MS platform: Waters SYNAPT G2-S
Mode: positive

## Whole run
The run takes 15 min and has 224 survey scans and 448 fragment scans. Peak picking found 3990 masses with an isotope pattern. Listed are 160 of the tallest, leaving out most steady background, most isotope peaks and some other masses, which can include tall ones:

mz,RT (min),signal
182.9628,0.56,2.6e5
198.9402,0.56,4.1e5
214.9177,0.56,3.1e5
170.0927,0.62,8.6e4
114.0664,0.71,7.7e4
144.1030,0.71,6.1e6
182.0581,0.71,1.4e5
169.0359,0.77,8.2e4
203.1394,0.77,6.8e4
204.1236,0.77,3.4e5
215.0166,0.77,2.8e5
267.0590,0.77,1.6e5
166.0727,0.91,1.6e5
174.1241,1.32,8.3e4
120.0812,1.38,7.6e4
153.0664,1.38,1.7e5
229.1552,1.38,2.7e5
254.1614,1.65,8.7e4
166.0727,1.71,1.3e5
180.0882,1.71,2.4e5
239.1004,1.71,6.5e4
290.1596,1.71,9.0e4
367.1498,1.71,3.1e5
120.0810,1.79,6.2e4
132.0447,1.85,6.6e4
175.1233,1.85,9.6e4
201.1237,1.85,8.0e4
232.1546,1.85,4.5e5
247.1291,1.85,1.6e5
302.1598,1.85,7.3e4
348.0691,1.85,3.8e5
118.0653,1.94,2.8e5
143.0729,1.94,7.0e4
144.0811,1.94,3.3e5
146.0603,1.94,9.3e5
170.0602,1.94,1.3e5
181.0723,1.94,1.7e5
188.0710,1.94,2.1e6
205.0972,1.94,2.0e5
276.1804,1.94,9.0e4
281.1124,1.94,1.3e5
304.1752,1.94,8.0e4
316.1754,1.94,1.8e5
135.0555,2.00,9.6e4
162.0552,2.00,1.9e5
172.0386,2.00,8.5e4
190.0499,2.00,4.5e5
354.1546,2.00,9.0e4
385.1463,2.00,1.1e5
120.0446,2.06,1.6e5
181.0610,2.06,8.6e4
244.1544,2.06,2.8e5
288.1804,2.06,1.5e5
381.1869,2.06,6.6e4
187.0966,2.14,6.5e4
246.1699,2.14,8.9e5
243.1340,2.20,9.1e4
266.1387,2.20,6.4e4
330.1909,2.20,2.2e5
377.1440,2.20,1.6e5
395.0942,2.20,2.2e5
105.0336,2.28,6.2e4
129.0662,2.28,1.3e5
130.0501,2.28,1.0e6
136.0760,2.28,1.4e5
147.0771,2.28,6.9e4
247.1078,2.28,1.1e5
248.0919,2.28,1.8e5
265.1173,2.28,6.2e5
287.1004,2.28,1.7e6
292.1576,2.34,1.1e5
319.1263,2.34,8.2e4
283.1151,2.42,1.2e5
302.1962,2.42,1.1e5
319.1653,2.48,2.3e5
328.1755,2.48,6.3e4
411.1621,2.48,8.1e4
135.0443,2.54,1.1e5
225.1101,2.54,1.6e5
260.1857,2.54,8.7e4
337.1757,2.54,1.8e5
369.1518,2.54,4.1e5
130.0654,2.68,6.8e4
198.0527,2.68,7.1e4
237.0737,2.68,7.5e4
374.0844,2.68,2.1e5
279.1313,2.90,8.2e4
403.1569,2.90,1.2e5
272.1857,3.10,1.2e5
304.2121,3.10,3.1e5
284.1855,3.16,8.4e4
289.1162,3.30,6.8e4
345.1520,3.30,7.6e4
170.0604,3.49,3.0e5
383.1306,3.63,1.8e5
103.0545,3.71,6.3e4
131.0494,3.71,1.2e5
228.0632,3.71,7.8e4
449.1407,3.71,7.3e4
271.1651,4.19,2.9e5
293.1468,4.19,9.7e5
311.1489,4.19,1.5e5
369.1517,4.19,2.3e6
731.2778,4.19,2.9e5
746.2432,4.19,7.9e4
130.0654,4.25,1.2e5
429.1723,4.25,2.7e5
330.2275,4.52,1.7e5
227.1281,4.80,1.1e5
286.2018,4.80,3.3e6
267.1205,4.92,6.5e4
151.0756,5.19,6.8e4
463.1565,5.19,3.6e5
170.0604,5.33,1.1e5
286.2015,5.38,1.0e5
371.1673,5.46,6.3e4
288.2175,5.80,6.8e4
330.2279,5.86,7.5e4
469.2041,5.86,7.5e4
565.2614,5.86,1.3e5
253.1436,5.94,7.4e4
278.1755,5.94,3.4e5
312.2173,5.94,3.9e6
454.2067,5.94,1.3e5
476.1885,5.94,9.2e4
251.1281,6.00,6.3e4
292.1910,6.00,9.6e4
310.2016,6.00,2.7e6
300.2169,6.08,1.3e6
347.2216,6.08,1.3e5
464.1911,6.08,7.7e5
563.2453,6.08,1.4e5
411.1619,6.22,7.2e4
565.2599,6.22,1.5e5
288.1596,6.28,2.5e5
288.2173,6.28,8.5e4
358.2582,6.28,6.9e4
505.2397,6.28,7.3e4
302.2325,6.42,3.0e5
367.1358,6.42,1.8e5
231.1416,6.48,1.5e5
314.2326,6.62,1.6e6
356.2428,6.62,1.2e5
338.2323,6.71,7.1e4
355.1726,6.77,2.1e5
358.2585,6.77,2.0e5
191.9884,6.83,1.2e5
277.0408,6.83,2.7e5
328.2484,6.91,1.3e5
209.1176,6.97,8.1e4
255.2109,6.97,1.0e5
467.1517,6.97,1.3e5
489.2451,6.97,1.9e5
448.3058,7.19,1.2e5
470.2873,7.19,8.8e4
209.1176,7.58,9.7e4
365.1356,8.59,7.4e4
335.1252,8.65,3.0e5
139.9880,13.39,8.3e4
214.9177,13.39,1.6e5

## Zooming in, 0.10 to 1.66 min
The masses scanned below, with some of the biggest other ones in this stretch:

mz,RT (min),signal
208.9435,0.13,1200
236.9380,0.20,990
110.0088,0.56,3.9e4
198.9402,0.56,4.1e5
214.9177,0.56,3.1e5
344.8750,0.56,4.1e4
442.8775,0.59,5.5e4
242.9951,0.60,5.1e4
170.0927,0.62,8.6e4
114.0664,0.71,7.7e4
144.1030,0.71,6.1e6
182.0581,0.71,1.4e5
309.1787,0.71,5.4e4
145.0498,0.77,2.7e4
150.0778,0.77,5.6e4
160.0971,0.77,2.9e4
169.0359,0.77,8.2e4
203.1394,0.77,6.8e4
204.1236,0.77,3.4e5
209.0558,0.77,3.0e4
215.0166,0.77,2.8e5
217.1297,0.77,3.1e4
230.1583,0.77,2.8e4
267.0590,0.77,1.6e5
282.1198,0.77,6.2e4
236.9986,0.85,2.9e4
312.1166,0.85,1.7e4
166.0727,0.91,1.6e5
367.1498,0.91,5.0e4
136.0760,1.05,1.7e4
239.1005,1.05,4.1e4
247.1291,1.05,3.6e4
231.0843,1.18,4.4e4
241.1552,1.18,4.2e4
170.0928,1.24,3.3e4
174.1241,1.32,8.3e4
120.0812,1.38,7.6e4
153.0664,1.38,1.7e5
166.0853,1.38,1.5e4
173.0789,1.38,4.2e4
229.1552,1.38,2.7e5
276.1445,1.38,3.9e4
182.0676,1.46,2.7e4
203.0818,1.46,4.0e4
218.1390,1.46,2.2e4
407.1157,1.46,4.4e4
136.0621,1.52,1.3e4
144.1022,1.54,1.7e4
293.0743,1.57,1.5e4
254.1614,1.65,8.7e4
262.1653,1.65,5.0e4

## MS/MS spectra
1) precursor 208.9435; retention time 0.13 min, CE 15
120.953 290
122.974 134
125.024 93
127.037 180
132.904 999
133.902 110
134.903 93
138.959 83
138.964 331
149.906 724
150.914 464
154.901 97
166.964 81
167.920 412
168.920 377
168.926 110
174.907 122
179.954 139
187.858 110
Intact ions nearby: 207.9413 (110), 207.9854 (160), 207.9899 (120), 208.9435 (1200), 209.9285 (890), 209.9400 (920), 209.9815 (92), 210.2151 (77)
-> Likely inorganic or metal-containing ion.

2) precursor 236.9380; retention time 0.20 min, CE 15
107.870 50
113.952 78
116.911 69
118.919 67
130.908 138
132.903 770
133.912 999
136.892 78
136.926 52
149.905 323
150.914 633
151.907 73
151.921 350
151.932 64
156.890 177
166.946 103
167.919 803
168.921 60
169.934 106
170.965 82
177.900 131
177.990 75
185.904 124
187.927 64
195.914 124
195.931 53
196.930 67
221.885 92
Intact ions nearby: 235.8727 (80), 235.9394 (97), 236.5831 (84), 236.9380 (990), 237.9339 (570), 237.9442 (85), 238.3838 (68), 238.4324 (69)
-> Likely inorganic or metal-containing ion.

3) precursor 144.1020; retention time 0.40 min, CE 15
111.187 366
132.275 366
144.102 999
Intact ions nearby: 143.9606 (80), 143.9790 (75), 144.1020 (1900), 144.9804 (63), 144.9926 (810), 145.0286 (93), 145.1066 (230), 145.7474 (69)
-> Best ion formula, uncertain: C7H14NO2+. A better scan would help confirm this.

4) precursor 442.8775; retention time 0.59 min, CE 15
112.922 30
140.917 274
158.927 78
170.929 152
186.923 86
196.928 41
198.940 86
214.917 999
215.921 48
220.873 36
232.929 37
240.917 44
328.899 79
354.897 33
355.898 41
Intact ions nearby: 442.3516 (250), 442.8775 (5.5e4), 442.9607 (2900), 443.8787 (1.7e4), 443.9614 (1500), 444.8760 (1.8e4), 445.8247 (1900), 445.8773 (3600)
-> Likely inorganic or metal-containing ion.

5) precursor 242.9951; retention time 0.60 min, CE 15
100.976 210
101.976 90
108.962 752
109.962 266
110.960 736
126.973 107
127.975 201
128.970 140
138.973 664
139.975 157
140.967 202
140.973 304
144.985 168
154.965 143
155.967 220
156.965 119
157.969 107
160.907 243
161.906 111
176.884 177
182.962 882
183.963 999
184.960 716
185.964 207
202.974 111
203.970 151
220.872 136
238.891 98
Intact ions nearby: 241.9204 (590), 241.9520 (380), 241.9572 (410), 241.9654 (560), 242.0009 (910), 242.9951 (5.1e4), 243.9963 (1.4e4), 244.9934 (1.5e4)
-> Likely inorganic or metal-containing ion.

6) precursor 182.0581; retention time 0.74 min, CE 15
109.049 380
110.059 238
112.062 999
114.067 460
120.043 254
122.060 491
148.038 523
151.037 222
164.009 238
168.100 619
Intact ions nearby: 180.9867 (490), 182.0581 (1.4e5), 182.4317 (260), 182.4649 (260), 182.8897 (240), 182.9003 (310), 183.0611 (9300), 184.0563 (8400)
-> This mass peaks at the same time as that of scan 3, and the two masses fit one molecule, C7H13NO2, as [M+H]+ there and [M+K]+ here. The ion is then C7H13KNO2+.

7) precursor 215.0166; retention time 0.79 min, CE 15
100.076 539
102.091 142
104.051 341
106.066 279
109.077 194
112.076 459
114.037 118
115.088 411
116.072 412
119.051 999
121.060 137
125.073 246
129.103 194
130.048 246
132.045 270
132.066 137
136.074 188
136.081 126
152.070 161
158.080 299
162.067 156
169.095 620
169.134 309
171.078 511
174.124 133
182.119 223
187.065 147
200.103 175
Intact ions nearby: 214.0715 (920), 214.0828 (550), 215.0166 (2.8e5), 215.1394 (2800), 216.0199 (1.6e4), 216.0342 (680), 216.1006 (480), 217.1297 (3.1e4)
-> Unassigned.

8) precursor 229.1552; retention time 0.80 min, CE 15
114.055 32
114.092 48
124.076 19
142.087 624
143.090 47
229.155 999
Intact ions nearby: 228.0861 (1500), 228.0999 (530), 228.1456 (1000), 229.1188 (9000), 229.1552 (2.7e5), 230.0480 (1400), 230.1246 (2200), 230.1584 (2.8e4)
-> [M]+ of C11H21N2O3; best candidate, uncertain: Tmap, CC(C(=O)N1CCCC1C(=O)[O-])[N+](C)(C)C.
Annotated peaks:
114.055 C5H8NO2+
114.092 C6H12NO+
142.087 C7H12NO2+ loss of C4H9NO
229.155 C11H21N2O3+ precursor
Chance of each structure:
Tmap, CC(C(=O)N1CCCC1C(=O)[O-])[N+](C)(C)C as [M]+ (0.69)
C[N+](C)(C)CCC(=O)N1CCCC1C(=O)O as [M]+ (in silico) (0.03)
something else (0.28)

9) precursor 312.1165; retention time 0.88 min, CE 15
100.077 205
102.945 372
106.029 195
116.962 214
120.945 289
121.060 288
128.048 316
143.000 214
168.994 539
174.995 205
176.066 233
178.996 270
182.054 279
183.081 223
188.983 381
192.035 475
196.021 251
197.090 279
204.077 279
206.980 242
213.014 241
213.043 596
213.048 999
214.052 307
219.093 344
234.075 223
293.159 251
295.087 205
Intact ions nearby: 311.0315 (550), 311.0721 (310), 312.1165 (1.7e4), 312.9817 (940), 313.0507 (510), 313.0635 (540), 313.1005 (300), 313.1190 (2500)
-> Fragments with one fitting formula: 100.077 C5H10NO+.

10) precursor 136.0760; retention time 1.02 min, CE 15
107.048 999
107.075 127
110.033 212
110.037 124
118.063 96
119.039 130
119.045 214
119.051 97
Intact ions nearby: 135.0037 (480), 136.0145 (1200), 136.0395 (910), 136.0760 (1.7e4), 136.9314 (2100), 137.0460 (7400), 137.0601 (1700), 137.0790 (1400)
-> The ion is C8H10NO+. A better scan would help confirm this.
Annotated peaks:
107.048 C7H7O+ loss of CH3N

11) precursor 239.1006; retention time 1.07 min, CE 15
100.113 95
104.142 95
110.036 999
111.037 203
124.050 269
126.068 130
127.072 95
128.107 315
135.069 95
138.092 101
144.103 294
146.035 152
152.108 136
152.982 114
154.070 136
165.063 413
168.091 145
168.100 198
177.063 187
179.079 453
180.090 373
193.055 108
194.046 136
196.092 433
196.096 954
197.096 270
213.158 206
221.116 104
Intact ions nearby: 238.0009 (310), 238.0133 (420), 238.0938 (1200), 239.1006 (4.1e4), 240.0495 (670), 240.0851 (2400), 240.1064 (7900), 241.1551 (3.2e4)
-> Neutral losses: HNCO to 196.096, C2H4O2 to 179.079. Fragments with one fitting formula: 138.092 C8H12NO+, 100.113 C6H14N+.

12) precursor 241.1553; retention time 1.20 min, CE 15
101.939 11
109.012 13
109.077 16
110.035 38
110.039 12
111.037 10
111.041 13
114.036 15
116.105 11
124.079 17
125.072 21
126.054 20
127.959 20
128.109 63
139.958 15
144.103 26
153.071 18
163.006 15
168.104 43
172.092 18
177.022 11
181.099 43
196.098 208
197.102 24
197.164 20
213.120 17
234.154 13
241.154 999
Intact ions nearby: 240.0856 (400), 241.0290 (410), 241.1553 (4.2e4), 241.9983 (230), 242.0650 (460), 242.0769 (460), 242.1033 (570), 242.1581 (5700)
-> Best ion formula, uncertain: C12H21N2O3+. A better scan would help confirm this.
Annotated peaks:
109.077 C6H9N2+
125.072 C6H9N2O+
126.054 C6H8NO2+
144.103 C7H14NO2+ loss of C5H7NO
181.099 C9H13N2O2+ loss of C3H8O
196.098 C10H14NO3+ loss of C2H7N
197.164 C11H21N2O+ loss of CO2
241.154 C12H21N2O3+ precursor

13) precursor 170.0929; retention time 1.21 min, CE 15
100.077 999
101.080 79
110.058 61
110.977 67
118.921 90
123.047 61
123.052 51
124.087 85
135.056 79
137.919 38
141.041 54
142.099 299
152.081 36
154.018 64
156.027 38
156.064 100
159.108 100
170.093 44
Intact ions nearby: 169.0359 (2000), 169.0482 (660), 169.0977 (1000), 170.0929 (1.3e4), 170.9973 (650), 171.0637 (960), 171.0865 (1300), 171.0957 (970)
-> C7H12N3O2+; most likely C7H11N3O2 as [M+H]+. No structure assigned. A better scan would help confirm this.
Annotated peaks:
100.077 C5H10NO+ loss of C2H2N2O
124.087 C6H10N3+ loss of CH2O2
135.056 C7H7N2O+ loss of H2O + NH3
170.093 C7H12N3O2+ precursor
Chance of each structure for C7H11N3O2 [M+H]+:
c1nc(CN2CCOCC2)no1 (in silico) (0.07)
1-(1,2,4-oxadiazol-3-ylmethyl)pyrrolidin-3-ol, OC1CCN(Cc2ncon2)C1 (0.04)
something else (0.89)

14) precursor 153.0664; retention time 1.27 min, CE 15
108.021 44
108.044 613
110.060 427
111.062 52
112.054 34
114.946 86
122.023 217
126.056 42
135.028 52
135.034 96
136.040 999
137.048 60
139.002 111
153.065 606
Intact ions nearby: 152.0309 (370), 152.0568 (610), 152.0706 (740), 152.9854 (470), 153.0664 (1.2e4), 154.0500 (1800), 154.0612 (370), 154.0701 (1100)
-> [M+H]+ of C7H8N2O2, probably N1-Methyl-2-pyridone-5-carboxamide, Cn1cc(C(N)=O)ccc1=O.
Annotated peaks:
108.044 C6H6NO+ loss of CH3NO
110.060 C6H8NO+ loss of HNCO
122.023 C6H4NO2+ loss of CH5N
126.056 C6H8NO2+ loss of HCN
136.040 C7H6NO2+ loss of NH3
153.065 C7H9N2O2+ precursor
Chance of each structure for C7H8N2O2 [M+H]+:
N1-Methyl-2-pyridone-5-carboxamide, Cn1cc(C(N)=O)ccc1=O (0.82)
something else (0.18)

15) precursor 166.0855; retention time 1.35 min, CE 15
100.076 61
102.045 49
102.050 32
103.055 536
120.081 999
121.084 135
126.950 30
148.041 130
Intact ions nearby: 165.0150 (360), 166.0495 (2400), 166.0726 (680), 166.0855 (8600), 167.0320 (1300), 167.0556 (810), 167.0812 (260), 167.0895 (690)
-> C9H12NO2+; most likely C9H11NO2 as [M+H]+. No structure assigned.
Annotated peaks:
100.076 C5H10NO+ loss of C4H2O
103.055 C8H7+ loss of CH5NO2
120.081 C8H10N+ loss of CH2O2
Chance of each structure for C9H11NO2 [M+H]+:
Phenylalanine, NC(Cc1ccccc1)C(=O)O (0.10)
something else (0.90)

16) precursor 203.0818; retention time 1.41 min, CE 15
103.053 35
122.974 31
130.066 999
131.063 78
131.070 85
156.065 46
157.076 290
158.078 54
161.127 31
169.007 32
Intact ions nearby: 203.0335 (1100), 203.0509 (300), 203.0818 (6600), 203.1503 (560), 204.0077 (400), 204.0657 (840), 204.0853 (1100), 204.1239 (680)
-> C11H11N2O2+; most likely C11H12N2O3 as [M+H-H2O]+. No structure assigned. Class: Indoles and derivatives. Another ion of the same compound would help confirm this.
Annotated peaks:
130.066 C9H8N+ loss of C2H3NO2
157.076 C10H9N2+ loss of CH2O2

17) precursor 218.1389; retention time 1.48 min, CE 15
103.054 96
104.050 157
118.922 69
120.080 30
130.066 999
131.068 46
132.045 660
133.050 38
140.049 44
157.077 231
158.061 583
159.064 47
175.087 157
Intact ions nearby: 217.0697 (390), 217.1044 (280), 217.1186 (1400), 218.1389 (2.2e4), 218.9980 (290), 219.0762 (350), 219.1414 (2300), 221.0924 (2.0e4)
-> Unassigned.

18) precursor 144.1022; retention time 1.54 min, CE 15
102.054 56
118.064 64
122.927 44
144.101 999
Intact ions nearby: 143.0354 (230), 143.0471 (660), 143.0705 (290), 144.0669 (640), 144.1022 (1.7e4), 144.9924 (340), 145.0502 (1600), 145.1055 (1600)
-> Best ion formula, uncertain: C7H14NO2+. A better scan would help confirm this.

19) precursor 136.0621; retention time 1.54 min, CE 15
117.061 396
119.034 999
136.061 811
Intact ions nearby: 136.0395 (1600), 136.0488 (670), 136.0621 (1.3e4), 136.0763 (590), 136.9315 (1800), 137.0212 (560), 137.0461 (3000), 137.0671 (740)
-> The ion is C5H6N5+. A better scan would help confirm this.
Annotated peaks:
119.034 C5H3N4+ loss of NH3
136.061 C5H6N5+ precursor

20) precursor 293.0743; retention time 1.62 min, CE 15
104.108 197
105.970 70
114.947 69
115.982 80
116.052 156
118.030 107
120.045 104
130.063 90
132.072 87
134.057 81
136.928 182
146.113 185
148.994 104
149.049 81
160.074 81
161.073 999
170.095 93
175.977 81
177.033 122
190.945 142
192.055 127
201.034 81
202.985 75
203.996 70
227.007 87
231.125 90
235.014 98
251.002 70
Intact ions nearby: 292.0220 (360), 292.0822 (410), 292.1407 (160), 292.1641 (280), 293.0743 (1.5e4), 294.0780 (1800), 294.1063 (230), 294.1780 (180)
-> Not annotated.

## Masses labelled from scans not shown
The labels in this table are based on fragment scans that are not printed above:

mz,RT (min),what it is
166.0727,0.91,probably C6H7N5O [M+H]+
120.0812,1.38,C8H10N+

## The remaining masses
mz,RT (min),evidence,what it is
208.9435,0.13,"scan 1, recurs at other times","probably an inorganic or metal-containing ion (perhaps background, or a peak's tail)"
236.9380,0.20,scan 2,probably an inorganic or metal-containing ion
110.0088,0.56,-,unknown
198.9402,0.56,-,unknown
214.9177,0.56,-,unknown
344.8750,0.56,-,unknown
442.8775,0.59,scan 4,probably an inorganic or metal-containing ion
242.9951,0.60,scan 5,probably an inorganic or metal-containing ion
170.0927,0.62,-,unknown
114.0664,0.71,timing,probably an in-source fragment of the molecule that gives 182.0581 (C7H13NO2)
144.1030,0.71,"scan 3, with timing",probably [M+H]+ of the molecule that gives 182.0581 (C7H13NO2)
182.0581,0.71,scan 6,"probably C7H13KNO2+ (the spectrum may be mixed), which with 144.1030, 309.1787 and 114.0664 fits [M+K]+ of C7H13NO2"
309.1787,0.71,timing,probably [2M+Na]+ of the molecule that gives 182.0581 (C7H13NO2)
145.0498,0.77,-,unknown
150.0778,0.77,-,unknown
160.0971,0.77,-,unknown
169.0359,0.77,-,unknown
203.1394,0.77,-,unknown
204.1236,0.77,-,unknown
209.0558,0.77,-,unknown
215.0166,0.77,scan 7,unknown
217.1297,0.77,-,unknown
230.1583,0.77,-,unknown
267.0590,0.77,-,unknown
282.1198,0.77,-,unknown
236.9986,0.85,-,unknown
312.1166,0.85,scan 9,unknown
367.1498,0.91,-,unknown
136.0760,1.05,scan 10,probably C8H10NO+
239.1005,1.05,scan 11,unknown
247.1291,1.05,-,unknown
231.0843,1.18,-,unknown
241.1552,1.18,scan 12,tentatively C12H21N2O3+
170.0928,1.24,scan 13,probably C7H11N3O2 [M+H]+
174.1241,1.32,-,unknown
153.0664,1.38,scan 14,"likely N1-Methyl-2-pyridone-5-carboxamide, C7H8N2O2 [M+H]+"
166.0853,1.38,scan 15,probably C9H11NO2 [M+H]+
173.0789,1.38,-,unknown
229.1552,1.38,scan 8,"tentatively Tmap, C11H21N2O3 [M]+"
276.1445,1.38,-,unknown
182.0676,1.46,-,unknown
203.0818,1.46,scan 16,probably C11H12N2O3 [M+H-H2O]+
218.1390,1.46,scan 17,unknown
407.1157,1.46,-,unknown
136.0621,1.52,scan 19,probably C5H6N5+
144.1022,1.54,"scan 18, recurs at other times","tentatively C7H14NO2+ (perhaps background, or a peak's tail)"
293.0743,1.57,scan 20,unknown
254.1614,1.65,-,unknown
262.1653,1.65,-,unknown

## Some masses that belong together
- At 0.71 min, 4 masses probably come from one molecule, C7H13NO2: 182.0581 [M+K]+, 144.1030 [M+H]+, 309.1787 [2M+Na]+ and 114.0664 fragment.